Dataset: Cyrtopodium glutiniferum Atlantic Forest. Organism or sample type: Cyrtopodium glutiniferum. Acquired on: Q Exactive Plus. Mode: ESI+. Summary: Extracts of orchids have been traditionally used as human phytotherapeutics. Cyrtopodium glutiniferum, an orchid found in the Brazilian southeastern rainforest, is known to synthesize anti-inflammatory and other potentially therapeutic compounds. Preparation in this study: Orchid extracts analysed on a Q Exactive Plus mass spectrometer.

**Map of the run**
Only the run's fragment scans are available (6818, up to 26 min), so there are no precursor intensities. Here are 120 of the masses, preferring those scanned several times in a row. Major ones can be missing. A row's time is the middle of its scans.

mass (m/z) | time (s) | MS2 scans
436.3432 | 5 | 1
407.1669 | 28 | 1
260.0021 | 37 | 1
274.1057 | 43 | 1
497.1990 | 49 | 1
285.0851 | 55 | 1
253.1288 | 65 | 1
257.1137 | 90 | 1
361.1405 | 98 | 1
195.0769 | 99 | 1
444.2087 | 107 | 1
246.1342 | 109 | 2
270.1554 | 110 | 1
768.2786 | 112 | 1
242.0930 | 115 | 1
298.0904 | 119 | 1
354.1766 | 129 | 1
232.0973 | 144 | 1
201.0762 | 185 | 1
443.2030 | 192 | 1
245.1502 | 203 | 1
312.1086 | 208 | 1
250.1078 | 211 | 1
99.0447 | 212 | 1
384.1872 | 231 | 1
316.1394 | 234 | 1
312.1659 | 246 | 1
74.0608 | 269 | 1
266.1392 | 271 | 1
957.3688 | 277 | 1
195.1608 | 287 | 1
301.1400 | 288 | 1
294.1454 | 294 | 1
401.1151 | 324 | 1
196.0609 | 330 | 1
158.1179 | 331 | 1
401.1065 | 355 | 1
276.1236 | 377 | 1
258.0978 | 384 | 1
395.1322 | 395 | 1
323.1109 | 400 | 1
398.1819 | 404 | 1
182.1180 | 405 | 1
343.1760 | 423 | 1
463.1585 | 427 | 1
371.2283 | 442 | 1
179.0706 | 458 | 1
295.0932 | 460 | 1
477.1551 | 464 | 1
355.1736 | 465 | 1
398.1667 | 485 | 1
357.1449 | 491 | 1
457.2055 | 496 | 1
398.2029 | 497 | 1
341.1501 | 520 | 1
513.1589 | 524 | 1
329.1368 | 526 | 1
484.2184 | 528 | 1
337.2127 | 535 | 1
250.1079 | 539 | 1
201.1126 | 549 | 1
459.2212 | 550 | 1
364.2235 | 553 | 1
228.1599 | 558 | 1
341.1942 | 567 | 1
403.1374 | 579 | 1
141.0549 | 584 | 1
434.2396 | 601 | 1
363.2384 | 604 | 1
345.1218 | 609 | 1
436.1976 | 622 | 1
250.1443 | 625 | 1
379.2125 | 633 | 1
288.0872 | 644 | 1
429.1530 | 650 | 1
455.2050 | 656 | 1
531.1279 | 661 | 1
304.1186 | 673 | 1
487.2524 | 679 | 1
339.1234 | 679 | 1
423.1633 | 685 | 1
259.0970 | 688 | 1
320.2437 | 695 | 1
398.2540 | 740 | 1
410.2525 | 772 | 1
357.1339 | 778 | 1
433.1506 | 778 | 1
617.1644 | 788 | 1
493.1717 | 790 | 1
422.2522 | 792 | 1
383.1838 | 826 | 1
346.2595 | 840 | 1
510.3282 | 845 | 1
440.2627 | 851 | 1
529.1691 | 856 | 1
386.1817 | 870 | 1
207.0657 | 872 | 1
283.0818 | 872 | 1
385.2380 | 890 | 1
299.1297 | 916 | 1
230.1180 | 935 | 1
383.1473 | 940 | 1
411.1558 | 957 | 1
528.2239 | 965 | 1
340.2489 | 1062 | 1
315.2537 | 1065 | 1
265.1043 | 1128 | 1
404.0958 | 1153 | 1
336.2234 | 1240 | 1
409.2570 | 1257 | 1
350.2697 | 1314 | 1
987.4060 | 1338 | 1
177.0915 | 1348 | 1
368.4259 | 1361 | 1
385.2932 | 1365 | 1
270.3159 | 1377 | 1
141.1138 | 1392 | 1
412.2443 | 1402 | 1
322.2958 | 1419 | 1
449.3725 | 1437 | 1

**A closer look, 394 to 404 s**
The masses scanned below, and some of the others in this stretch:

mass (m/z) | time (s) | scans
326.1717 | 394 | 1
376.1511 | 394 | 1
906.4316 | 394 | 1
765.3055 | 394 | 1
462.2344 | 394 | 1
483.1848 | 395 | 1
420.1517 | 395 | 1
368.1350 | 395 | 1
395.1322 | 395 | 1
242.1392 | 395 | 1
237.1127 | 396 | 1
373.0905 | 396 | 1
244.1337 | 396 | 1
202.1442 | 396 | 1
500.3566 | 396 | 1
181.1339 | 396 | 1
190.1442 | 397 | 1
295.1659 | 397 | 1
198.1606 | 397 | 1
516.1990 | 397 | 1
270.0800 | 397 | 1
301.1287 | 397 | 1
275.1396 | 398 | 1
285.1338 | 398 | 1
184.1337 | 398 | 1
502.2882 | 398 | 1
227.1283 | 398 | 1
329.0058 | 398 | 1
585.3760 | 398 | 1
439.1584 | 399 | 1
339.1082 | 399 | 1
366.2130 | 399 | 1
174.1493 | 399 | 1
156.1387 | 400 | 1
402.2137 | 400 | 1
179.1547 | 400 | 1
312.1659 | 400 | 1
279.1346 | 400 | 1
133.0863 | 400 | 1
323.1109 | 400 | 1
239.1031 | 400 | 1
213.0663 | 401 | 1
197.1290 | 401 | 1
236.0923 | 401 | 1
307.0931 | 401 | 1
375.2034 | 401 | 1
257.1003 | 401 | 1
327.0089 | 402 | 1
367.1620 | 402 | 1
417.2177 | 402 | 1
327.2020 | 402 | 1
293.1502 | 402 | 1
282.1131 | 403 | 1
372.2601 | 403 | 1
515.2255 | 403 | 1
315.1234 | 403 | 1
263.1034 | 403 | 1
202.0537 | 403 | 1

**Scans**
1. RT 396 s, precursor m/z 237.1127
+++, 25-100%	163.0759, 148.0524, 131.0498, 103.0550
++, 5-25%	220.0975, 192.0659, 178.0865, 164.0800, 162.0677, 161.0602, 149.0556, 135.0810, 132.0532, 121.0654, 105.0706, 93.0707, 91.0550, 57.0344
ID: Composition C13H17O4+; not identified further.
Peak assignments:
163.0759 C10H11O2+ (C3H6O2 lost)
161.0602 C10H9O2+ (C3H8O2 lost)
148.0524 C9H8O2+•
135.0810 C9H11O+
131.0498 C9H7O+
121.0654 C8H9O+
105.0706 C8H9+
103.0550 C8H7+
93.0707 C7H9+
91.0550 C7H7+
57.0344 C3H5O+

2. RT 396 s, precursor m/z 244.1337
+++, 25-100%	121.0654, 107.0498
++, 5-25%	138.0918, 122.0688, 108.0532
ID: Ion C15H18NO2+, likely [M+H]+ of C15H17NO2; structure open.
Peak assignments:
138.0918 C8H12NO+
121.0654 C8H9O+
107.0498 C7H7O+
Chance of each structure for C15H17NO2 [M+H]+:
4-[2-[(4-hydroxyphenyl)methylamino]ethyl]phenol, Oc1ccc(CCNCc2ccc(O)cc2)cc1 (22%)
none of these (78%)

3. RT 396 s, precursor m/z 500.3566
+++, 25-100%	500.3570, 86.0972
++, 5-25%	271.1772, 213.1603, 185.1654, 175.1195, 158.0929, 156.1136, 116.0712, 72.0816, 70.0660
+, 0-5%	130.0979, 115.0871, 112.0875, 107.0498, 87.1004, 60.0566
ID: Composition C23H46N7O5+; not identified further. Likely class: Polypeptides.
Peak assignments:
500.3570 C23H46N7O5+ precursor
271.1772 C12H23N4O3+
213.1603 C11H21N2O2+
185.1654 C10H21N2O+
175.1195 C6H15N4O2+
158.0929 C6H12N3O2+
156.1136 C7H14N3O+
116.0712 C5H10NO2+
115.0871 C5H11N2O+
112.0875 C5H10N3+
107.0498 C7H7O+
86.0972 C5H12N+
72.0816 C4H10N+
70.0660 C4H8N+

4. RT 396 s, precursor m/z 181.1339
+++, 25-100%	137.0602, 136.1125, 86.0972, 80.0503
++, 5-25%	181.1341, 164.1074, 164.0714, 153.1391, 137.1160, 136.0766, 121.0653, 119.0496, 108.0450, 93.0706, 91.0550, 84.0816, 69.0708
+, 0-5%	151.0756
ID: Composition C10H17N2O+; not identified further.
Peak assignments:
181.1341 C10H17N2O+ precursor
164.1074 C10H14NO+ (NH3 lost)
153.1391 C9H17N2+ (CO lost)
136.1125 C9H14N+ (CH3NO lost)
136.0766 C8H10NO+ (C2H7N lost)
121.0653 C8H9O+ (C2H8N2 lost)
108.0450 C6H6NO+ (C4H11N lost)
93.0706 C7H9+ (C3H8N2O lost)
91.0550 C7H7+ (C3H10N2O lost)
86.0972 C5H12N+ (C5H5NO lost)
84.0816 C5H10N+ (C5H7NO lost)
80.0503 C5H6N+
69.0708 C5H9+

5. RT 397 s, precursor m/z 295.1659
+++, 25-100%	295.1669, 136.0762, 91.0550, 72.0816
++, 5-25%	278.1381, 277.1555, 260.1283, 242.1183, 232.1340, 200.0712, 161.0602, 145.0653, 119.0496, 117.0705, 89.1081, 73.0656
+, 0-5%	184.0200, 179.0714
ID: Ion C15H23N2O4+, likely [M+H]+ of C15H22N2O4; structure open.
Peak assignments:
295.1669 C15H23N2O4+ precursor
277.1555 C15H21N2O3+ (H2O lost)
242.1183 C15H16NO2+ (2 H2O + NH3 lost)
232.1340 C14H18NO2+ (CH5NO2 lost)
200.0712 C12H10NO2+
179.0714 C10H11O3+
161.0602 C10H9O2+
145.0653 C10H9O+
136.0762 C8H10NO+
119.0496 C8H7O+
117.0705 C9H9+
91.0550 C7H7+
89.1081 C4H13N2+
73.0656 C4H9O+
72.0816 C4H10N+

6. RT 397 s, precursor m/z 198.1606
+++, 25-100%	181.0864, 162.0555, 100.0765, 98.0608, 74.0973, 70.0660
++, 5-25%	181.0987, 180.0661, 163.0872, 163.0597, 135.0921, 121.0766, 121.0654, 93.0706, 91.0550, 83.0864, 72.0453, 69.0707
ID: Composition C10H20N3O+; not identified further. This ion alone may not settle the call.
Peak assignments:
135.0921 C8H11N2+
121.0766 C7H9N2+
100.0765 C5H10NO+ (C5H10N2 lost)
98.0608 C5H8NO+
93.0706 C7H9+
91.0550 C7H7+
83.0864 C6H11+
74.0973 C4H12N+
72.0453 C3H6NO+
70.0660 C4H8N+
69.0707 C5H9+

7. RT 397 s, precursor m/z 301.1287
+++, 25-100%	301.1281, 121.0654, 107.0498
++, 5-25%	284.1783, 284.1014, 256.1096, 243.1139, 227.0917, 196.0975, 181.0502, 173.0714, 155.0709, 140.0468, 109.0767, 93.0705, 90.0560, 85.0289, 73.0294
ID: Ion C14H21O7+, likely [M+H]+ of C14H20O7; structure open.
Peak assignments:
301.1281 C14H21O7+ precursor
227.0917 C11H15O5+ (C3H6O2 lost)
181.0502 C9H9O4+
155.0709 C8H11O3+
121.0654 C8H9O+
107.0498 C7H7O+
93.0705 C7H9+
85.0289 C4H5O2+
73.0294 C3H5O2+

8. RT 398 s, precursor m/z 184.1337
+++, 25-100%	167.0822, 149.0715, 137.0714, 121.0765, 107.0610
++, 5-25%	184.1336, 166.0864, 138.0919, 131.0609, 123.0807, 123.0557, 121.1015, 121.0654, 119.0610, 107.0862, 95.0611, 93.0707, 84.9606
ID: Ion C10H18NO2+, likely [M+NH4]+ of C10H14O2; structure open. Much of the strong signal is not assigned to this ion.

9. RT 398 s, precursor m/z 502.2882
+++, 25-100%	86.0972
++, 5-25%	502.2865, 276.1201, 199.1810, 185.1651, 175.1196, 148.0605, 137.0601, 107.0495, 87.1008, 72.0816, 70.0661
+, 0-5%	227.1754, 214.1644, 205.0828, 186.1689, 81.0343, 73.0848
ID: Ion C22H40N5O8+, likely [M+H]+ of C22H39N5O8; structure open. Likely class: Polypeptides. This scan alone may not settle the call.
Peak assignments:
502.2865 C22H40N5O8+ precursor
276.1201 C10H18N3O6+
199.1810 C11H23N2O+
185.1651 C10H21N2O+
175.1196 C6H15N4O2+
148.0605 C5H10NO4+
137.0601 C8H9O2+
107.0495 C7H7O+
86.0972 C5H12N+
81.0343 C5H5O+
72.0816 C4H10N+
70.0661 C4H8N+

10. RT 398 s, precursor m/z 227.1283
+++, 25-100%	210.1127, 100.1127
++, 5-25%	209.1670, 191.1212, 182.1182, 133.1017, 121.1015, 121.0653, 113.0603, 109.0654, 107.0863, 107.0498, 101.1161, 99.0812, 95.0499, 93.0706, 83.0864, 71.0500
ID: Best ion formula, uncertain: C12H19O4+.

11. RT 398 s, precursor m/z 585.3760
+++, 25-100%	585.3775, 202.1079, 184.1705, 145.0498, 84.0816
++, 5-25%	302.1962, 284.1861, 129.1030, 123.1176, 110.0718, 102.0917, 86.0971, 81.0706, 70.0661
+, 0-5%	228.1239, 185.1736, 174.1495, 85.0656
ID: Ion C30H53N2O9+, likely [M+H]+ of C30H52N2O9; structure open.
Peak assignments:
585.3775 C30H53N2O9+ precursor
228.1239 C11H18NO4+
202.1079 C9H16NO4+
184.1705 C11H22NO+
174.1495 C9H20NO2+
145.0498 C6H9O4+
129.1030 C6H13N2O+
123.1176 C9H15+
102.0917 C5H12NO+
86.0971 C5H12N+
85.0656 C5H9O+
84.0816 C5H10N+
81.0706 C6H9+
70.0661 C4H8N+
Chance of each structure for C30H52N2O9 [M+H]+:
CC1(C)CC(O)CC(C)(C)N1CCOC(=O)CCC(=O)OC1CC(C)(C)N(CCOC(=O)CCC(=O)O)C(C)(C)C1 (in silico) (16%)
none of these (84%)

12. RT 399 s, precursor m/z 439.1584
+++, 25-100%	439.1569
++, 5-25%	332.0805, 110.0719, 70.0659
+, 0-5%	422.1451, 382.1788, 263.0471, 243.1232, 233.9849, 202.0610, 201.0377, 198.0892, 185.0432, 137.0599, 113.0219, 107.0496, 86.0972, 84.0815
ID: By mass alone: 110.0719 C5H8N3+, 107.0496 C7H7O+, 86.0972 C5H12N+, 84.0815 C5H10N+, 70.0659 C4H8N+.

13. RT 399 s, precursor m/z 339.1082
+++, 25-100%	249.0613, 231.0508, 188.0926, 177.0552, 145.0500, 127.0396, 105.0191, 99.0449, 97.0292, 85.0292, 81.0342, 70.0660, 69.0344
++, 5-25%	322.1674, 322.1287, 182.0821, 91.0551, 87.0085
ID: Losses from the precursor: C6H10O5 to 177.0552. By mass alone: 145.0500 C6H9O4+, 127.0396 C6H7O3+, 105.0191 C3H5O4+, 99.0449 C5H7O2+, 97.0292 C5H5O2+, 91.0551 C7H7+, 87.0085 C3H3O3+, 85.0292 C4H5O2+, 81.0342 C5H5O+.

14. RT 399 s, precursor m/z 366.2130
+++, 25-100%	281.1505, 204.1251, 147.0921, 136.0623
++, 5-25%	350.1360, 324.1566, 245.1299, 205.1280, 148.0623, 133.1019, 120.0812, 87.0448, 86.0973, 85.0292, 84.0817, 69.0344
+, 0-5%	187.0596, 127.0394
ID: Best ion formula, uncertain: C16H32NO8+. This ion alone may not settle the call. Much of the strong signal is not assigned to this ion.

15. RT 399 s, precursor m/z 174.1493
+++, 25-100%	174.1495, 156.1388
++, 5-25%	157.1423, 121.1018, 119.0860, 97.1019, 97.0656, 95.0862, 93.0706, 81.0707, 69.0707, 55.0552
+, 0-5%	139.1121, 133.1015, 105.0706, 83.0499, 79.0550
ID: Tentatively 9-aminononanoic acid, NCCCCCCCCC(=O)O (C9H19NO2, [M+H]+).
Peak assignments:
174.1495 C9H20NO2+ precursor
156.1388 C9H18NO+ (H2O lost)
139.1121 C9H15O+ (H2O + NH3 lost)
121.1018 C9H13+ (2 H2O + NH3 lost)
97.1019 C7H13+ (C2H7NO2 lost)
97.0656 C6H9O+
95.0862 C7H11+
93.0706 C7H9+
81.0707 C6H9+
69.0707 C5H9+
55.0552 C4H7+
Chance of each structure for C9H19NO2 [M+H]+:
9-aminononanoic acid, NCCCCCCCCC(=O)O (67%)
none of these (33%)

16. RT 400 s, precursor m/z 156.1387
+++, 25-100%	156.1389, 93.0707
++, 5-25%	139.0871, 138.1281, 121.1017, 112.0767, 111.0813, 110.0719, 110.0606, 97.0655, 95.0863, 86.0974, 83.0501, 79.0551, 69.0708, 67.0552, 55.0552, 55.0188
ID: Composition C9H18NO+; not identified further.
Peak assignments:
156.1389 C9H18NO+ precursor
138.1281 C9H16N+ (H2O lost)
121.1017 C9H13+ (H2O + NH3 lost)
112.0767 C6H10NO+ (C3H8 lost)
111.0813 C7H11O+ (C2H7N lost)
97.0655 C6H9O+ (C3H9N lost)
95.0863 C7H11+ (C2H7NO lost)
93.0707 C7H9+
86.0974 C5H12N+ (C4H6O lost)
83.0501 C5H7O+ (C4H11N lost)
79.0551 C6H7+
69.0708 C5H9+ (C4H9NO lost)
67.0552 C5H7+ (C4H11NO lost)
55.0552 C4H7+
55.0188 C3H3O+
Chance of each structure for C9H19NO2 [M+H-H2O]+:
9-aminononanoic acid, NCCCCCCCCC(=O)O (15%)
none of these (85%)

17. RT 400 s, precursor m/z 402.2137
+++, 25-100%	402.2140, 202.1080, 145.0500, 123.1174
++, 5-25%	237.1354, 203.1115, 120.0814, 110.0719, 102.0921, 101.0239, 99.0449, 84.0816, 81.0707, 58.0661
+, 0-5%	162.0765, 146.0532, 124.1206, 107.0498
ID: Ion C19H32NO8+, likely [M+H]+ of C19H31NO8; structure open.
Peak assignments:
402.2140 C19H32NO8+ precursor
237.1354 C10H21O6+
202.1080 C9H16NO4+
162.0765 C6H12NO4+
145.0500 C6H9O4+
123.1174 C9H15+
120.0814 C8H10N+
102.0921 C5H12NO+
101.0239 C4H5O3+
99.0449 C5H7O2+
84.0816 C5H10N+
81.0707 C6H9+
58.0661 C3H8N+
Chance of each structure for C19H31NO8 [M+H]+:
CC1(C)CC(OC(=O)CCC(=O)O)CC(C)(C)N1CCOC(=O)CCC(=O)O (in silico) (22%)
none of these (78%)

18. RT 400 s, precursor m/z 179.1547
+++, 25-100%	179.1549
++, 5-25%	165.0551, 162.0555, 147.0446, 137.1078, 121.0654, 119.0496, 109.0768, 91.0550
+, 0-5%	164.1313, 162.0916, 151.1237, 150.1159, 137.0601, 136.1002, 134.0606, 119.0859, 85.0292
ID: Ion C11H19N2+, likely [M+H]+ of C11H18N2; structure open.

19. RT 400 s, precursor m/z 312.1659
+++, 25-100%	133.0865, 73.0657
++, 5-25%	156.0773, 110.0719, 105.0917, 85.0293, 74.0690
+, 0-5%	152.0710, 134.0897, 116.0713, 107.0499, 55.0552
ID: Ion C12H26NO8+, likely [M+NH4]+ of C12H22O8; structure open.
Peak assignments:
133.0865 C6H13O3+
107.0499 C7H7O+
105.0917 C5H13O2+
85.0293 C4H5O2+
73.0657 C4H9O+

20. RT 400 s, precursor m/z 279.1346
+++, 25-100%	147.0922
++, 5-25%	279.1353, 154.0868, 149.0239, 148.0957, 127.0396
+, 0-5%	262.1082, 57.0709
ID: Tentatively alpha-ribazole, Cc1cc2ncn(C3OC(CO)C(O)C3O)c2cc1C (C14H18N2O4, [M+H]+). Likely class: Nucleoside and nucleotide analogues.
Peak assignments:
279.1353 C14H19N2O4+ precursor
154.0868 C8H12NO2+
149.0239 C8H5O3+
147.0922 C9H11N2+
127.0396 C6H7O3+
Chance of each structure for C14H18N2O4 [M+H]+:
alpha-ribazole, Cc1cc2ncn(C3OC(CO)C(O)C3O)c2cc1C (59%)
none of these (41%)

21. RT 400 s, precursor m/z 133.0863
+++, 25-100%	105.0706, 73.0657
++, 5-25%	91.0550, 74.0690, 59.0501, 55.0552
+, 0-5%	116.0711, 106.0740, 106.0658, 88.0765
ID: Ion C6H13O3+, likely [M+H]+ of C6H12O3; structure open.
Peak assignments:
73.0657 C4H9O+ (C2H4O2 lost)
59.0501 C3H7O+ (C3H6O2 lost)
55.0552 C4H7+ (C2H6O3 lost)

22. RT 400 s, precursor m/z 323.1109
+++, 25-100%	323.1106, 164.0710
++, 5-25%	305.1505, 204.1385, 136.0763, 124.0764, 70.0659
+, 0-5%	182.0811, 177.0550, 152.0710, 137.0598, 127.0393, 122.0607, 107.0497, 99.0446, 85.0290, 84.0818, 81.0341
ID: Elutes with scan 7, and the two masses fit one molecule, C14H20O7, as [M+H]+ there and [M+Na]+ here. Going by this scan only: By mass alone: 152.0710 C8H10NO2+, 136.0763 C8H10NO+, 127.0393 C6H7O3+, 124.0764 C7H10NO+, 122.0607 C7H8NO+, 107.0497 C7H7O+, 99.0446 C5H7O2+, 85.0290 C4H5O2+, 81.0341 C5H5O+, 70.0659 C4H8N+.

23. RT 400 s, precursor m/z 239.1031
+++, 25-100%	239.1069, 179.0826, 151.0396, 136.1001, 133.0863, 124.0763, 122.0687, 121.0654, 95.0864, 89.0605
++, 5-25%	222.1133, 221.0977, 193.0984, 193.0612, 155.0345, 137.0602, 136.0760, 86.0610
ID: Ion C11H15N2O4+, likely [M+H]+ of C11H14N2O4; structure open.
Peak assignments:
193.0984 C10H13N2O2+ (CH2O2 lost)
193.0612 C9H9N2O3+ (C2H6O lost)
179.0826 C9H11N2O2+ (C2H4O2 lost)
155.0345 C7H7O4+ (C4H8N2 lost)
151.0396 C8H7O3+ (C3H8N2O lost)
137.0602 C8H9O2+
136.1001 C8H12N2+•
136.0760 C8H10NO+
124.0763 C7H10NO+
121.0654 C8H9O+
95.0864 C7H11+
89.0605 C4H9O2+
86.0610 C4H8NO+

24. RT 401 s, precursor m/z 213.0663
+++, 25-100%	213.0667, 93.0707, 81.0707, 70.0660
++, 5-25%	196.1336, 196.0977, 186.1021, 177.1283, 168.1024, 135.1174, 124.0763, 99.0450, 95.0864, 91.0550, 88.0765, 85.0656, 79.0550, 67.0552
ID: Best ion formula, uncertain: C12H9N2O2+. This spectrum alone may not be enough to confirm it.

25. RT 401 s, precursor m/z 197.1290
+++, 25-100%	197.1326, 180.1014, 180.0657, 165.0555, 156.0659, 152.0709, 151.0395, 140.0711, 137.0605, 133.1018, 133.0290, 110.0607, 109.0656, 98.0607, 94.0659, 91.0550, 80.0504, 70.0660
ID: Losses from the precursor: C2H7N to 152.0709. By mass alone: 140.0711 C7H10NO2+, 137.0605 C8H9O2+, 133.1018 C10H13+, 110.0607 C6H8NO+, 109.0656 C7H9O+, 98.0607 C5H8NO+, 94.0659 C6H8N+, 91.0550 C7H7+, 80.0504 C5H6N+.

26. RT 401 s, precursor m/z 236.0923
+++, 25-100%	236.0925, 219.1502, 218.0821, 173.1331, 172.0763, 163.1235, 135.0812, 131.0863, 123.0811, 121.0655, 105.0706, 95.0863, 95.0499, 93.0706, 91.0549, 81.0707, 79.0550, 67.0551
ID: Composition C12H14NO4+; not identified further.
Peak assignments:
236.0925 C12H14NO4+ precursor
218.0821 C12H12NO3+ (H2O lost)
172.0763 C11H10NO+ (CH2O2 + H2O lost)
135.0812 C9H11O+
131.0863 C10H11+
123.0811 C8H11O+
121.0655 C8H9O+
105.0706 C8H9+
95.0863 C7H11+
95.0499 C6H7O+
93.0706 C7H9+
91.0549 C7H7+
81.0707 C6H9+
79.0550 C6H7+
67.0551 C5H7+

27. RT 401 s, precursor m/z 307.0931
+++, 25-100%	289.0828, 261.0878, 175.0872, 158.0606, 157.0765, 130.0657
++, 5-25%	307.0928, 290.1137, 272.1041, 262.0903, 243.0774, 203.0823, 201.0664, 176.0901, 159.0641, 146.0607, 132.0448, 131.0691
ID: Ion C14H15N2O6+, likely [M+H]+ of C14H14N2O6; structure open.
Peak assignments:
307.0928 C14H15N2O6+ precursor
289.0828 C14H13N2O5+ (H2O lost)
261.0878 C13H13N2O4+ (CH2O2 lost)
243.0774 C13H11N2O3+ (CH2O2 + H2O lost)
203.0823 C11H11N2O2+
201.0664 C11H9N2O2+
175.0872 C10H11N2O+
158.0606 C10H8NO+
157.0765 C10H9N2+
146.0607 C9H8NO+
132.0448 C8H6NO+
130.0657 C9H8N+

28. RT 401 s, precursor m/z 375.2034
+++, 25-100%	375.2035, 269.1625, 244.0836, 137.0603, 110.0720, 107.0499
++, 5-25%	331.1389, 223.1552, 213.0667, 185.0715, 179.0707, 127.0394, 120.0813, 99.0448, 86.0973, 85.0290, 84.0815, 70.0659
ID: Best ion formula, uncertain: C19H27N4O4+.
Peak assignments:
375.2035 C19H27N4O4+ precursor
269.1625 C12H21N4O3+
213.0667 C12H9N2O2+
185.0715 C11H9N2O+
179.0707 C10H11O3+
137.0603 C8H9O2+
127.0394 C6H7O3+
120.0813 C8H10N+
110.0720 C5H8N3+
107.0499 C7H7O+
99.0448 C5H7O2+
86.0973 C5H12N+
85.0290 C4H5O2+
84.0815 C5H10N+
70.0659 C4H8N+

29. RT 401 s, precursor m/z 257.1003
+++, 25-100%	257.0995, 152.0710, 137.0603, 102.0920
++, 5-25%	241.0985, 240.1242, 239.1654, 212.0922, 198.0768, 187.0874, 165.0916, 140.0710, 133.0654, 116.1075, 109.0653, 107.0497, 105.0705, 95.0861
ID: By mass alone: 152.0710 C8H10NO2+, 140.0710 C7H10NO2+, 107.0497 C7H7O+, 105.0705 C8H9+, 102.0920 C5H12NO+, 95.0861 C7H11+.

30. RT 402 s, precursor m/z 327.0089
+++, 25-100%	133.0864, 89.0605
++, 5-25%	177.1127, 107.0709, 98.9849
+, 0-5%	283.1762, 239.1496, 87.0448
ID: Composition C9H19Cl3O4P+; not identified further. This scan alone may not settle the call.

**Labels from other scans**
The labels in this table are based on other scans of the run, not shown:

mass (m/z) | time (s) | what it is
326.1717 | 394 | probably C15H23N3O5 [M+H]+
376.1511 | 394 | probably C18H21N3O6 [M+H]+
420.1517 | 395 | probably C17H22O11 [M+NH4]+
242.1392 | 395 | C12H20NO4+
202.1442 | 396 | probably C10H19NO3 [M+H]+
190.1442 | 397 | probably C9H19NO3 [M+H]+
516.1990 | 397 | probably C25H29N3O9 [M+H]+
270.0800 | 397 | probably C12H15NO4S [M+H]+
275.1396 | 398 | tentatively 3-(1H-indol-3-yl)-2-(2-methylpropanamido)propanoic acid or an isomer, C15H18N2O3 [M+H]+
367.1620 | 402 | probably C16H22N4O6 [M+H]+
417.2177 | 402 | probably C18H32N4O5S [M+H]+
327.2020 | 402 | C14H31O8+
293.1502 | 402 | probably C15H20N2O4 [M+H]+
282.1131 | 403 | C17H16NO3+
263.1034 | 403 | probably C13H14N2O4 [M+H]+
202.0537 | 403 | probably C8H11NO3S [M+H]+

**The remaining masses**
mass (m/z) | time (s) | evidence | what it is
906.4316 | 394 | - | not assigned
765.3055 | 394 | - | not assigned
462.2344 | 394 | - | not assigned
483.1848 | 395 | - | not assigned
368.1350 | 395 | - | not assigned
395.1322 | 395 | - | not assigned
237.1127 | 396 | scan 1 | C13H17O4+
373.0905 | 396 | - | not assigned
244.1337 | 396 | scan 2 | probably C15H17NO2 [M+H]+
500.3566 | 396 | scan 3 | C23H46N7O5+
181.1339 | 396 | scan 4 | C10H17N2O+
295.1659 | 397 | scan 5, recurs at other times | probably C15H22N2O4 [M+H]+ (perhaps background, or a peak's tail)
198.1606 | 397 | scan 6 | probably C10H20N3O+
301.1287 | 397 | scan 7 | probably C14H20O7 [M+H]+
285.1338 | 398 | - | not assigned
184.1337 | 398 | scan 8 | probably C10H14O2 [M+NH4]+ (the spectrum may be mixed)
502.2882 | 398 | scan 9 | probably C22H39N5O8 [M+H]+
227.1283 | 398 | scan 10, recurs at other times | tentatively C12H19O4+ (perhaps background, or a peak's tail)
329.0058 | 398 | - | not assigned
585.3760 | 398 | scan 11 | probably C30H52N2O9 [M+H]+
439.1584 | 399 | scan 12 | not assigned
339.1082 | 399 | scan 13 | not assigned
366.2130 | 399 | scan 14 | tentatively C16H32NO8+ (the spectrum may be mixed)
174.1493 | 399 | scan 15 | tentatively 9-aminononanoic acid, C9H19NO2 [M+H]+
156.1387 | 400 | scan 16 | C9H18NO+
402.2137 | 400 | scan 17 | probably C19H31NO8 [M+H]+
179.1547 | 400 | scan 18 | probably C11H18N2 [M+H]+
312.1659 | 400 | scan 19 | probably C12H22O8 [M+NH4]+
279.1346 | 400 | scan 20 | tentatively alpha-ribazole, C14H18N2O4 [M+H]+
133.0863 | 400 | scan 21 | probably C6H12O3 [M+H]+
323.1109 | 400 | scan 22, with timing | probably [M+Na]+ of the molecule that gives 301.1287 (C14H20O7)
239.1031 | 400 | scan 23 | probably C11H14N2O4 [M+H]+
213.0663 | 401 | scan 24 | tentatively C12H9N2O2+
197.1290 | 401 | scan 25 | not assigned
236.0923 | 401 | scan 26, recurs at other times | C12H14NO4+ (perhaps background, or a peak's tail)
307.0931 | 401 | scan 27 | probably C14H14N2O6 [M+H]+
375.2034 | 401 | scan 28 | tentatively C19H27N4O4+
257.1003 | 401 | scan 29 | not assigned
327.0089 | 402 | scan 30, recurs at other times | probably C9H19Cl3O4P+ (perhaps background, or a peak's tail)
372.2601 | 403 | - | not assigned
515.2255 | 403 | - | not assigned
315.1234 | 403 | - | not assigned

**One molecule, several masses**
- At 397 s, 2 masses probably come from one molecule, C14H20O7: 301.1287 [M+H]+ and 323.1109 [M+Na]+.